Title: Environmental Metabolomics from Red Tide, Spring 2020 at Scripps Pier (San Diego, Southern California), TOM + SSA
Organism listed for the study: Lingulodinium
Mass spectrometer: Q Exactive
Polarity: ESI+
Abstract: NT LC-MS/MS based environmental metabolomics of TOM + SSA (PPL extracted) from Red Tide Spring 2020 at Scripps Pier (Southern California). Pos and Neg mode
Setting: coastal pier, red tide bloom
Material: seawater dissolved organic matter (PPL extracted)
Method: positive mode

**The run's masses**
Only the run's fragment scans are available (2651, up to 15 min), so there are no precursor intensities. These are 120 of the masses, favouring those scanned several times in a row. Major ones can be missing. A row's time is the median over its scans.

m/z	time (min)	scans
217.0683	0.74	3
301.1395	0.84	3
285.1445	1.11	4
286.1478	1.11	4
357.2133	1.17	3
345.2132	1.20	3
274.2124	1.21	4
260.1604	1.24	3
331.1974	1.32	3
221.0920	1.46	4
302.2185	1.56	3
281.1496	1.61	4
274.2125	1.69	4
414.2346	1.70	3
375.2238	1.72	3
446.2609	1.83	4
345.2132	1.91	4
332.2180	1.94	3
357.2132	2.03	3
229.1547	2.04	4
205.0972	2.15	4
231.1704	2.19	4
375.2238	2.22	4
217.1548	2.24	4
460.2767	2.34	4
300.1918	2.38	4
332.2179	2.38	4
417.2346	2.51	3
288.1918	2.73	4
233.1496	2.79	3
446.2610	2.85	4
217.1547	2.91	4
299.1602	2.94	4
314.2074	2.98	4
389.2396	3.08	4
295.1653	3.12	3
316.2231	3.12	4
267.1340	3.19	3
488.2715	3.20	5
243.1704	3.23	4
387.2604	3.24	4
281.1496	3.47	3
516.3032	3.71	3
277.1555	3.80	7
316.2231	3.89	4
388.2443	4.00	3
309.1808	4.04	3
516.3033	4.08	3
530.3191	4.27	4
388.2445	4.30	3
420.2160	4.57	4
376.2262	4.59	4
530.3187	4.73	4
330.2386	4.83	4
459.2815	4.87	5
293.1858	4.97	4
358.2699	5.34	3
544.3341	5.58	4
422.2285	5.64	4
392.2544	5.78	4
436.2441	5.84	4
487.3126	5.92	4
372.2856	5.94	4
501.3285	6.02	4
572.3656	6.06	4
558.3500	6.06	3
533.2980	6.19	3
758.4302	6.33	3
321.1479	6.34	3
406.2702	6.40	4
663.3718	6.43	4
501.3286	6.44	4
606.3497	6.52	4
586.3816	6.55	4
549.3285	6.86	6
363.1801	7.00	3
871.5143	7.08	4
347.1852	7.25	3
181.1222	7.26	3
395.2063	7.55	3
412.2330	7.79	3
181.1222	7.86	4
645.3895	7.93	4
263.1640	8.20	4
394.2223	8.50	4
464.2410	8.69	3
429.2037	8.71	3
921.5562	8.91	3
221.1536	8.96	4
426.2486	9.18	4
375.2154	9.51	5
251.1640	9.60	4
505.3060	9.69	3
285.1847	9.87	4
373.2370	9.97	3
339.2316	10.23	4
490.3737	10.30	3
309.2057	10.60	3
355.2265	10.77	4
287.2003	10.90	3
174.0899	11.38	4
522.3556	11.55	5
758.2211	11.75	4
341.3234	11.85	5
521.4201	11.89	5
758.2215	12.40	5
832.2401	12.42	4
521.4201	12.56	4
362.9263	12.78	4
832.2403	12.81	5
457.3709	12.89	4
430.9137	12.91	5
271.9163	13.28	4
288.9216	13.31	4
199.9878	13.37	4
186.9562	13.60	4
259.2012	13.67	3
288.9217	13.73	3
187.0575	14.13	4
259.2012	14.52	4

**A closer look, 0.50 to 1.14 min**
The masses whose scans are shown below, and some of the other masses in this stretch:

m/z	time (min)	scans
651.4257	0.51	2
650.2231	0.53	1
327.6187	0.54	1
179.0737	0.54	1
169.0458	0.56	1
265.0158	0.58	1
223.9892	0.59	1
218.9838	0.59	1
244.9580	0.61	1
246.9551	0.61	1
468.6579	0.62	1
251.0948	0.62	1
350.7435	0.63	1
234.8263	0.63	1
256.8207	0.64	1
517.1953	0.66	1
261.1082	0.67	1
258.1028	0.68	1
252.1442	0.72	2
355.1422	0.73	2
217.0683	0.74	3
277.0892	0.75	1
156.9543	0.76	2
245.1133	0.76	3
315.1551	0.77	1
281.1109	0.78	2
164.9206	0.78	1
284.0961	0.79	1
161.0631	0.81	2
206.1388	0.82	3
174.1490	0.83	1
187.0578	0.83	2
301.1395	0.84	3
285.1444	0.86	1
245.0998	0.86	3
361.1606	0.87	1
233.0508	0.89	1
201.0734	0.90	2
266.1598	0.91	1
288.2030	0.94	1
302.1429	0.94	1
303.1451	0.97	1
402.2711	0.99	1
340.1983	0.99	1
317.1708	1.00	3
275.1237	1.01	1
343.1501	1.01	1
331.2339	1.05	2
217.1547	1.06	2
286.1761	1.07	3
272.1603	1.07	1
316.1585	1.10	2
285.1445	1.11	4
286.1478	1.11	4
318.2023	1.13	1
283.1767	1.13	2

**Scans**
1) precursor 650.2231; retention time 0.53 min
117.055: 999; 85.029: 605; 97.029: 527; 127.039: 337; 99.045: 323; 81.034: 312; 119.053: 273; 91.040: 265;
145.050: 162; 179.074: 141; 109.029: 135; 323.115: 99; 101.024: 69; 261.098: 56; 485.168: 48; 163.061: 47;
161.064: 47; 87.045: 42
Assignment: By mass alone: 145.050 C6H9O4+, 127.039 C6H7O3+, 117.055 C5H9O3+, 109.029 C6H5O2+, 101.024 C4H5O3+, 99.045 C5H7O2+, 97.029 C5H5O2+, 91.040 C3H7O3+.

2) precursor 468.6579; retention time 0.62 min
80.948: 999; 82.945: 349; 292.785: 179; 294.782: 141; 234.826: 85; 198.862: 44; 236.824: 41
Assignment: Reads as inorganic or metal-containing ion.

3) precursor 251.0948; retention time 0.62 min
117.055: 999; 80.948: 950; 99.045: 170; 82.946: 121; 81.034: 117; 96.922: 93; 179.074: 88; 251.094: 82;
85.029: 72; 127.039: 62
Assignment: By mass alone: 117.055 C5H9O3+, 99.045 C5H7O2+, 85.029 C4H5O2+.

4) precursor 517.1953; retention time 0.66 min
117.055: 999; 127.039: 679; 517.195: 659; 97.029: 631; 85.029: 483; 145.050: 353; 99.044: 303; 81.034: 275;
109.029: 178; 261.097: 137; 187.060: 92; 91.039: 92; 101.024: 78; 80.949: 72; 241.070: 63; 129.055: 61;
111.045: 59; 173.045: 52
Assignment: By mass alone: 173.045 C7H9O5+, 145.050 C6H9O4+, 129.055 C6H9O3+, 127.039 C6H7O3+, 117.055 C5H9O3+, 111.045 C6H7O2+, 109.029 C6H5O2+, 101.024 C4H5O3+, 99.044 C5H7O2+, 97.029 C5H5O2+, 91.039 C3H7O3+, 85.029 C4H5O2+.

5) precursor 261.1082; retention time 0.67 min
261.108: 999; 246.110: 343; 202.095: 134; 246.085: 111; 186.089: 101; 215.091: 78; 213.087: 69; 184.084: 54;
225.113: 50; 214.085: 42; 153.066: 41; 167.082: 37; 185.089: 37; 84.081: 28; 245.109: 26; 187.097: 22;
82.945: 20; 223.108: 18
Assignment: Ion C10H17N2O6+, likely [M+H]+ of C10H16N2O6; structure open.

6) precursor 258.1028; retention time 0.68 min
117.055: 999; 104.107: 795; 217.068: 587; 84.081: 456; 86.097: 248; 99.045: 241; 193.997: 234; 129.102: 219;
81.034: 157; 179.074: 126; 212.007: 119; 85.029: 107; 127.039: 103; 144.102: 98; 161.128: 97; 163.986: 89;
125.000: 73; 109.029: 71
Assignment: By mass alone: 104.107 C5H14NO+, 99.045 C5H7O2+, 86.097 C5H12N+.

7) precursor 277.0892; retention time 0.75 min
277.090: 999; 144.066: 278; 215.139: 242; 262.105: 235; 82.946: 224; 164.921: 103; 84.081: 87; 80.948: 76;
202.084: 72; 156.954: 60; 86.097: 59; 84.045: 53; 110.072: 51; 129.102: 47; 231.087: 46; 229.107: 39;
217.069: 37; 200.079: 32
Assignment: Neutral losses: C2H4O2 to 217.069. By mass alone: 144.066 C6H10NO3+, 110.072 C5H8N3+.

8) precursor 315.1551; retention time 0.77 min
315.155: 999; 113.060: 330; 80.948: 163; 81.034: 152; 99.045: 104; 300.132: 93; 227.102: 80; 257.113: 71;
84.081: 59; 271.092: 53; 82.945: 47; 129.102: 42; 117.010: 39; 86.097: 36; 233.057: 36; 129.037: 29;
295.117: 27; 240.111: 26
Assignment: By mass alone: 113.060 C6H9O2+, 99.045 C5H7O2+, 86.097 C5H12N+, 84.081 C5H10N+, 81.034 C5H5O+.

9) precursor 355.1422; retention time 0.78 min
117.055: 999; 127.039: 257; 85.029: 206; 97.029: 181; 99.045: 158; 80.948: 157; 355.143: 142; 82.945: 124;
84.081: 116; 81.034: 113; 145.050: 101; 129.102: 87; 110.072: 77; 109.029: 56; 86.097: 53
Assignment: By mass alone: 145.050 C6H9O4+, 127.039 C6H7O3+, 117.055 C5H9O3+, 110.072 C5H8N3+, 109.029 C6H5O2+, 99.045 C5H7O2+, 97.029 C5H5O2+, 86.097 C5H12N+, 85.029 C4H5O2+, 84.081 C5H10N+.

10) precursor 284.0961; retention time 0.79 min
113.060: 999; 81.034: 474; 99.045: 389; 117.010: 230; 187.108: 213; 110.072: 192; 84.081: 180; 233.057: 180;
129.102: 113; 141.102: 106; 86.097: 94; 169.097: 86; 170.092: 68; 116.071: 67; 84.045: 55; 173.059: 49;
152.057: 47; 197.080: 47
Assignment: By mass alone: 116.071 C5H10NO2+, 113.060 C6H9O2+, 99.045 C5H7O2+, 86.097 C5H12N+.

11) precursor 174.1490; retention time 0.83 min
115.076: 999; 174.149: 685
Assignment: The ion is C9H20NO2+.
Annotated peaks:
  m/z 174.149 C9H20NO2+ precursor
  m/z 115.076 C6H11O2+ (C3H9N lost)
Chance of each structure for C9H20NO2 [M]+:
  0.17 [(2R)-2-hydroxy-4-oxohexyl]-trimethylazanium, CCC(=O)CC(O)C[N+](C)(C)C
  0.05 Butyrylcholine, CCCC(=O)OCC[N+](C)(C)C
  0.78 other

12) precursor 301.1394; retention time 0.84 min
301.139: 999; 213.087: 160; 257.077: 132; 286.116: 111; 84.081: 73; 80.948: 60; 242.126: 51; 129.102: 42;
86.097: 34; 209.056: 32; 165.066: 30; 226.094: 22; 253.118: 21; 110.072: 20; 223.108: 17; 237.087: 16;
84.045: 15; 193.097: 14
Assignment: Ion C13H21N2O6+, likely [M+H]+ of C13H20N2O6; structure open. Class: Carboxylic acids and derivatives.
Annotated peaks:
  m/z 301.139 C13H21N2O6+ precursor
  m/z 286.116 C12H18N2O6+•
  m/z 257.077 C10H13N2O6+ (C3H8 lost)
  m/z 253.118 C12H17N2O4+ (CH4O2 lost)
  m/z 242.126 C11H18N2O4+•
  m/z 237.087 C11H13N2O4+
  m/z 226.094 C10H14N2O4+•
  m/z 223.108 C11H15N2O3+ (C2H6O3 lost)
  m/z 213.087 C9H13N2O4+ (C4H8O2 lost)
  m/z 193.097 C10H13N2O2+
  m/z 165.066 C8H9N2O2+
  m/z 86.097 C5H12N+
  m/z 84.081 C5H10N+
  m/z 84.045 C4H6NO+

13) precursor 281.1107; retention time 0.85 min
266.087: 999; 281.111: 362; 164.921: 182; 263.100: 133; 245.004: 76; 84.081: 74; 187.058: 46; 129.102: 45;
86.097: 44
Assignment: Ion formula probably C11H18N2NaO5+.
Annotated peaks:
  m/z 281.111 C11H18N2NaO5+ precursor
  m/z 266.087 C10H15N2NaO5+•
  m/z 263.100 C11H16N2NaO4+ (H2O lost)
  m/z 187.058 C6H12NaO5+ (C5H6N2 lost)
  m/z 86.097 C5H12N+
  m/z 84.081 C5H10N+
Chance of each structure for C11H18N2O5 [M+Na]+:
  0.16 COC1=C(N)CC(O)(CO)CC1=NC=C(O)CO (in silico)
  0.84 other

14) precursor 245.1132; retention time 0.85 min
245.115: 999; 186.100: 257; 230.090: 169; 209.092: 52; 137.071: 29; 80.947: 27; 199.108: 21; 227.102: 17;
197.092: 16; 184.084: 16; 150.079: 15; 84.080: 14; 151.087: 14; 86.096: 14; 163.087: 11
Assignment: The ion is C10H17N2O5+. Class: Carboxylic acids and derivatives.
Annotated peaks:
  m/z 245.115 C10H17N2O5+ precursor
  m/z 230.090 C9H14N2O5+•
  m/z 227.102 C10H15N2O4+ (H2O lost)
  m/z 209.092 C10H13N2O3+ (2 H2O lost)
  m/z 199.108 C9H15N2O3+ (CH2O2 lost)
  m/z 197.092 C9H13N2O3+ (CH4O2 lost)
  m/z 163.087 C9H11N2O+
  m/z 151.087 C8H11N2O+ (C2H6O4 lost)
  m/z 137.071 C7H9N2O+
  m/z 86.096 C5H12N+
  m/z 84.080 C5H10N+

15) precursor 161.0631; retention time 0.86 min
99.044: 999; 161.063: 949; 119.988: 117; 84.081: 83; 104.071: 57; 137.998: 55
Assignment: The ion is C7H13O2S+. Another ion of the same compound would help confirm this.
Annotated peaks:
  m/z 161.063 C7H13O2S+ precursor
  m/z 99.044 C5H7O2+ (C2H6S lost)

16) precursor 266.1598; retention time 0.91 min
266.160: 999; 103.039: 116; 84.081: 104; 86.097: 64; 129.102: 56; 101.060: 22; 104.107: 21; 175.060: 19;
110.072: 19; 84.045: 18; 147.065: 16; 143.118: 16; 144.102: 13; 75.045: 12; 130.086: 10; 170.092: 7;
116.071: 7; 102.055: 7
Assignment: Neutral losses: C6H10O5 to 104.107, C6H12O6 to 86.097. Candidate ion formulas, none certain: C11H24NO6+ 0.62. If C11H24NO6+: assigned ions: 147.065 C6H11O4+, 103.039 C4H7O3+, 101.060 C5H9O2+, 75.045 C3H7O2+.

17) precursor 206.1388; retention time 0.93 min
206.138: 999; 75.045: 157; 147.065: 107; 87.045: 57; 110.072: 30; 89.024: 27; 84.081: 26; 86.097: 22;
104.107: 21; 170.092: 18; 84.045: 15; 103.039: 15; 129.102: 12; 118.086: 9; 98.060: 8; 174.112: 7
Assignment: The ion is C9H20NO4+.
Annotated peaks:
  m/z 206.138 C9H20NO4+ precursor
  m/z 174.112 C8H16NO3+ (CH4O lost)
  m/z 147.065 C6H11O4+ (C3H9N lost)
  m/z 118.086 C5H12NO2+ (C4H8O2 lost)
  m/z 104.107 C5H14NO+
  m/z 103.039 C4H7O3+
  m/z 98.060 C5H8NO+
  m/z 89.024 C3H5O3+
  m/z 87.045 C4H7O2+
  m/z 86.097 C5H12N+
  m/z 84.081 C5H10N+
  m/z 84.045 C4H6NO+
  m/z 75.045 C3H7O2+

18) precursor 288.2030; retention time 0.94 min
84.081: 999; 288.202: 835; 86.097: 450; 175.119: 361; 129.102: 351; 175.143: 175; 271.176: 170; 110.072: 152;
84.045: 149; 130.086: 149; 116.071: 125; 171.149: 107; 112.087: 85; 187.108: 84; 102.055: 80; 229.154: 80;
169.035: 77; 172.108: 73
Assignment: Ion C12H26N5O3+, likely [M+H]+ of C12H25N5O3; structure open. Class: Carboxylic acids and derivatives.
Annotated peaks:
  m/z 288.202 C12H26N5O3+ precursor
  m/z 271.176 C12H23N4O3+ (NH3 lost)
  m/z 229.154 C11H21N2O3+ (CH5N3 lost)
  m/z 187.108 C8H15N2O3+
  m/z 175.143 C8H19N2O2+
  m/z 175.119 C6H15N4O2+
  m/z 172.108 C7H14N3O2+
  m/z 171.149 C9H19N2O+
  m/z 130.086 C6H12NO2+
  m/z 116.071 C5H10NO2+
  m/z 112.087 C5H10N3+
  m/z 110.072 C5H8N3+
  m/z 102.055 C4H8NO2+
  m/z 86.097 C5H12N+
  m/z 84.081 C5H10N+
  m/z 84.045 C4H6NO+
Chance of each structure for C12H25N5O3 [M+H]+:
  0.19 LR dipeptide, CC(C)CC(N)C(=O)NC(CCCN=C(N)N)C(=O)O
  0.07 isoleucylarginine, CCC(C)C(N)C(=O)NC(CCCN=C(N)N)C(=O)O
  0.74 other

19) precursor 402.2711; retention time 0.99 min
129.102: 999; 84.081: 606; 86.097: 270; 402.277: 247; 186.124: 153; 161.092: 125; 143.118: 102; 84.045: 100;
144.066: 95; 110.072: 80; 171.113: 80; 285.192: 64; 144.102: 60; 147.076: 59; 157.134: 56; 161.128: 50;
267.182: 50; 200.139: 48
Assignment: Ion C18H36N5O5+, likely [M+H]+ of C18H35N5O5; structure open.
Annotated peaks:
  m/z 285.192 C13H25N4O3+
  m/z 267.182 C13H23N4O2+
  m/z 200.139 C9H18N3O2+
  m/z 186.124 C8H16N3O2+
  m/z 171.113 C8H15N2O2+
  m/z 161.128 C7H17N2O2+
  m/z 161.092 C6H13N2O3+
  m/z 157.134 C8H17N2O+
  m/z 147.076 C5H11N2O3+
  m/z 144.102 C7H14NO2+
  m/z 144.066 C6H10NO3+
  m/z 143.118 C7H15N2O+
  m/z 110.072 C5H8N3+
  m/z 86.097 C5H12N+
  m/z 84.081 C5H10N+
  m/z 84.045 C4H6NO+

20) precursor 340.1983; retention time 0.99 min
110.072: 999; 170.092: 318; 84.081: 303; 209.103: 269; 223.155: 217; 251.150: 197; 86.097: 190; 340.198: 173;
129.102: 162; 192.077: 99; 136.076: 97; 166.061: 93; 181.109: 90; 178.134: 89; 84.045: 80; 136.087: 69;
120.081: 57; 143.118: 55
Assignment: Ion C15H26N5O4+, likely [M+H]+ of C15H25N5O4; structure open. Class: Polypeptides.
Annotated peaks:
  m/z 340.198 C15H26N5O4+ precursor
  m/z 251.150 C12H19N4O2+ (C3H7NO2 lost)
  m/z 223.155 C11H19N4O+
  m/z 209.103 C9H13N4O2+
  m/z 192.077 C9H10N3O2+
  m/z 181.109 C8H13N4O+
  m/z 178.134 C10H16N3+
  m/z 170.092 C7H12N3O2+
  m/z 166.061 C7H8N3O2+
  m/z 143.118 C7H15N2O+
  m/z 136.087 C7H10N3+
  m/z 136.076 C8H10NO+
  m/z 110.072 C5H8N3+
  m/z 86.097 C5H12N+
  m/z 84.081 C5H10N+
  m/z 84.045 C4H6NO+
Chance of each structure for C15H25N5O4 [M+H]+:
  0.09 CCC(C)C(NC(=O)C(Cc1cnc[nH]1)NC(=O)C(C)N)C(=O)O
  0.04 CC(C)CC(NC(=O)C(Cc1cnc[nH]1)NC(=O)C(C)N)C(=O)O
  0.87 other

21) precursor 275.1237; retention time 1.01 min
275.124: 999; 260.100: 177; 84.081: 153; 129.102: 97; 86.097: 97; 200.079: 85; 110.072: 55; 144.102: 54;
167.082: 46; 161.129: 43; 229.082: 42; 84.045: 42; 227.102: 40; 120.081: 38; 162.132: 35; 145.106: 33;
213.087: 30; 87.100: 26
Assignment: Ion C11H19N2O6+, likely [M+H]+ of C11H18N2O6; structure open. Class: Carboxylic acids and derivatives.
Annotated peaks:
  m/z 275.124 C11H19N2O6+ precursor
  m/z 260.100 C10H16N2O6+•
  m/z 229.082 C9H13N2O5+ (C2H6O lost)
  m/z 227.102 C10H15N2O4+ (CH4O2 lost)
  m/z 213.087 C9H13N2O4+ (C2H6O2 lost)
  m/z 200.079 C8H12N2O4+•
  m/z 167.082 C8H11N2O2+
  m/z 161.129 C7H17N2O2+
  m/z 144.102 C7H14NO2+
  m/z 86.097 C5H12N+
  m/z 84.081 C5H10N+
  m/z 84.045 C4H6NO+

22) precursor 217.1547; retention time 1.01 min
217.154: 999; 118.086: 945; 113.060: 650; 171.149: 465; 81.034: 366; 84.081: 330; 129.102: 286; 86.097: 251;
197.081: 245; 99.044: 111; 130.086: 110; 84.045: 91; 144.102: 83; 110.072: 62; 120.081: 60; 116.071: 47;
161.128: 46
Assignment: Ion C10H21N2O3+, likely [M+H]+ of C10H20N2O3; structure open. Class: Carboxylic acids and derivatives.
Annotated peaks:
  m/z 217.154 C10H21N2O3+ precursor
  m/z 171.149 C9H19N2O+ (CH2O2 lost)
  m/z 161.128 C7H17N2O2+ (C3H4O lost)
  m/z 144.102 C7H14NO2+ (C3H7NO lost)
  m/z 130.086 C6H12NO2+ (C4H9NO lost)
  m/z 118.086 C5H12NO2+ (C5H9NO lost)
  m/z 116.071 C5H10NO2+
  m/z 113.060 C6H9O2+
  m/z 99.044 C5H7O2+
  m/z 86.097 C5H12N+
  m/z 84.081 C5H10N+
  m/z 84.045 C4H6NO+
  m/z 81.034 C5H5O+

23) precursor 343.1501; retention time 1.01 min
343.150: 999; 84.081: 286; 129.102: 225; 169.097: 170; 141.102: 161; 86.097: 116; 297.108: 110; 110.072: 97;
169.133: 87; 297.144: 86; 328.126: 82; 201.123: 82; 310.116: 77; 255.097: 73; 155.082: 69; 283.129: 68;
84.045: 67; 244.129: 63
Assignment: Ion C15H23N2O7+, likely [M+H]+ of C15H22N2O7; structure open. Class: Carboxylic acids and derivatives.
Annotated peaks:
  m/z 343.150 C15H23N2O7+ precursor
  m/z 328.126 C14H20N2O7+•
  m/z 310.116 C14H18N2O6+•
  m/z 297.144 C14H21N2O5+ (CH2O2 lost)
  m/z 297.108 C13H17N2O6+ (C2H6O lost)
  m/z 283.129 C13H19N2O5+ (C2H4O2 lost)
  m/z 255.097 C11H15N2O5+ (C4H8O2 lost)
  m/z 201.123 C9H17N2O3+
  m/z 169.133 C9H17N2O+
  m/z 169.097 C8H13N2O2+
  m/z 155.082 C7H11N2O2+
  m/z 141.102 C7H13N2O+
  m/z 86.097 C5H12N+
  m/z 84.081 C5H10N+
  m/z 84.045 C4H6NO+
Chance of each structure for C15H22N2O7 [M+H]+:
  0.10 COC1=C(N2CCCC2C(=O)O)CC(O)(CO)CC1=NCC(=O)O (in silico)
  0.03 CC=C(N=C1CC(O)(CO)CC(NCC(=O)O)=C1OC)C(=O)OC (in silico)
  0.87 other

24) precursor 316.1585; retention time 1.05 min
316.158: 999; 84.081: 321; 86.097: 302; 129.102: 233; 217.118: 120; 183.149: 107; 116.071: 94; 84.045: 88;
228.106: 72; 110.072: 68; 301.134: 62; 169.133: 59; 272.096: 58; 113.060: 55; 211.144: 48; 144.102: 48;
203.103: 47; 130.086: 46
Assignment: By mass alone: 144.102 C7H14NO2+, 130.086 C6H12NO2+, 116.071 C5H10NO2+, 113.060 C6H9O2+, 110.072 C5H8N3+, 86.097 C5H12N+, 84.081 C5H10N+, 84.045 C4H6NO+.

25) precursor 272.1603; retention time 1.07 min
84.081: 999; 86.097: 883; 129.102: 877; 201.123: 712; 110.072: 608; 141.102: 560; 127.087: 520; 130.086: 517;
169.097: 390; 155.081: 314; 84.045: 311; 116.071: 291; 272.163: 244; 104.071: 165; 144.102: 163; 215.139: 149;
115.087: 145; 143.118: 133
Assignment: Ion C12H22N3O4+, likely [M+H]+ of C12H21N3O4; structure open.
Annotated peaks:
  m/z 272.163 C12H22N3O4+ precursor
  m/z 215.139 C10H19N2O3+ (C2H3NO lost)
  m/z 201.123 C9H17N2O3+ (C3H5NO lost)
  m/z 169.097 C8H13N2O2+
  m/z 155.081 C7H11N2O2+
  m/z 144.102 C7H14NO2+
  m/z 143.118 C7H15N2O+
  m/z 141.102 C7H13N2O+
  m/z 130.086 C6H12NO2+
  m/z 127.087 C6H11N2O+
  m/z 116.071 C5H10NO2+
  m/z 115.087 C5H11N2O+
  m/z 110.072 C5H8N3+
  m/z 104.071 C4H10NO2+
  m/z 86.097 C5H12N+
  m/z 84.081 C5H10N+
  m/z 84.045 C4H6NO+

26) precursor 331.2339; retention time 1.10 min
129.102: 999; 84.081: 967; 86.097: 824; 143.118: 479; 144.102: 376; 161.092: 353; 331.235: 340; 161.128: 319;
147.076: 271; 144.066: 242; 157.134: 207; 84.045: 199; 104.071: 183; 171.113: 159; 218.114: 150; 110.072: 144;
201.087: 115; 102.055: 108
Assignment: Ion C15H31N4O4+, likely [M+H]+ of C15H30N4O4; structure open.
Annotated peaks:
  m/z 331.235 C15H31N4O4+ precursor
  m/z 218.114 C8H16N3O4+
  m/z 201.087 C8H13N2O4+
  m/z 171.113 C8H15N2O2+
  m/z 161.128 C7H17N2O2+
  m/z 161.092 C6H13N2O3+
  m/z 157.134 C8H17N2O+
  m/z 147.076 C5H11N2O3+
  m/z 144.102 C7H14NO2+
  m/z 144.066 C6H10NO3+
  m/z 143.118 C7H15N2O+
  m/z 110.072 C5H8N3+
  m/z 104.071 C4H10NO2+
  m/z 102.055 C4H8NO2+
  m/z 86.097 C5H12N+
  m/z 84.081 C5H10N+
  m/z 84.045 C4H6NO+

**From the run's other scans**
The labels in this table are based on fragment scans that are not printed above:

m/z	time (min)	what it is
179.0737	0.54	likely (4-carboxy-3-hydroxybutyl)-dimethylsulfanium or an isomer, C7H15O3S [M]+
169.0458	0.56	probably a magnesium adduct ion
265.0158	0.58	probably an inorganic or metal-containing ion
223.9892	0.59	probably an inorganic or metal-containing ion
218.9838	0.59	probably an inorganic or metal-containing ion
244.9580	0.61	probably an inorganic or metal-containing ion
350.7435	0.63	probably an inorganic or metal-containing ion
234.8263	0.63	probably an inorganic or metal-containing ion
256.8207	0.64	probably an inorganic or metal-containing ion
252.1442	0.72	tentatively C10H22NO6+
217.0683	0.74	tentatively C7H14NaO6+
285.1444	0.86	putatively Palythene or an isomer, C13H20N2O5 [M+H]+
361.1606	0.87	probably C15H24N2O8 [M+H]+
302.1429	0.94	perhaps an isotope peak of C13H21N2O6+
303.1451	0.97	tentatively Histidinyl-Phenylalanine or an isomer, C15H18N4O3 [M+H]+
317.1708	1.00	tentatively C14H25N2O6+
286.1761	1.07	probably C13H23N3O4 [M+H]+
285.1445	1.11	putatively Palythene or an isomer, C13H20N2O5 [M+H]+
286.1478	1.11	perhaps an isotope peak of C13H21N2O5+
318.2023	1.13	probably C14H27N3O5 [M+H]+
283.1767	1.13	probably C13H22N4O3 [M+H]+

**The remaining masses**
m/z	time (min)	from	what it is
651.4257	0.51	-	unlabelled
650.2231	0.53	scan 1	unlabelled
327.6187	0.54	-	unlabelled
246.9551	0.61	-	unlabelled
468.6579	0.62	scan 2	probably an inorganic or metal-containing ion
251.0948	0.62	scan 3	unlabelled
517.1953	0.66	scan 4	unlabelled
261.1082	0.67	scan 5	probably C10H16N2O6 [M+H]+
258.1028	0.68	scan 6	unlabelled
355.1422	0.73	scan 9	unlabelled
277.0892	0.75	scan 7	unlabelled
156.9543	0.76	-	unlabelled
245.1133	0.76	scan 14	C10H17N2O5+
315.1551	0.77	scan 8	unlabelled
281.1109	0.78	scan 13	tentatively C11H18N2NaO5+
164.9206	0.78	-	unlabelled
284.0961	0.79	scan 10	unlabelled
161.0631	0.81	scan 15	probably C7H13O2S+
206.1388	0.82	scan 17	C9H20NO4+
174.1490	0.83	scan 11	C9H20NO2+
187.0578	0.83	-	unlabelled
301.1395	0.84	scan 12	probably C13H20N2O6 [M+H]+
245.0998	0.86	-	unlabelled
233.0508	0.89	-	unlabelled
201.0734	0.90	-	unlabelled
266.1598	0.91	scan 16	unlabelled
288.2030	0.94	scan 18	probably C12H25N5O3 [M+H]+
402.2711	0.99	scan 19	probably C18H35N5O5 [M+H]+
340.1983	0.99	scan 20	probably C15H25N5O4 [M+H]+
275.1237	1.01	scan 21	probably C11H18N2O6 [M+H]+
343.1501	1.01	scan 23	probably C15H22N2O7 [M+H]+
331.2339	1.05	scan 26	probably C15H30N4O4 [M+H]+
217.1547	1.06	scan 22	probably C10H20N2O3 [M+H]+
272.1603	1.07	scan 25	probably C12H21N3O4 [M+H]+
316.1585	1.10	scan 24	unlabelled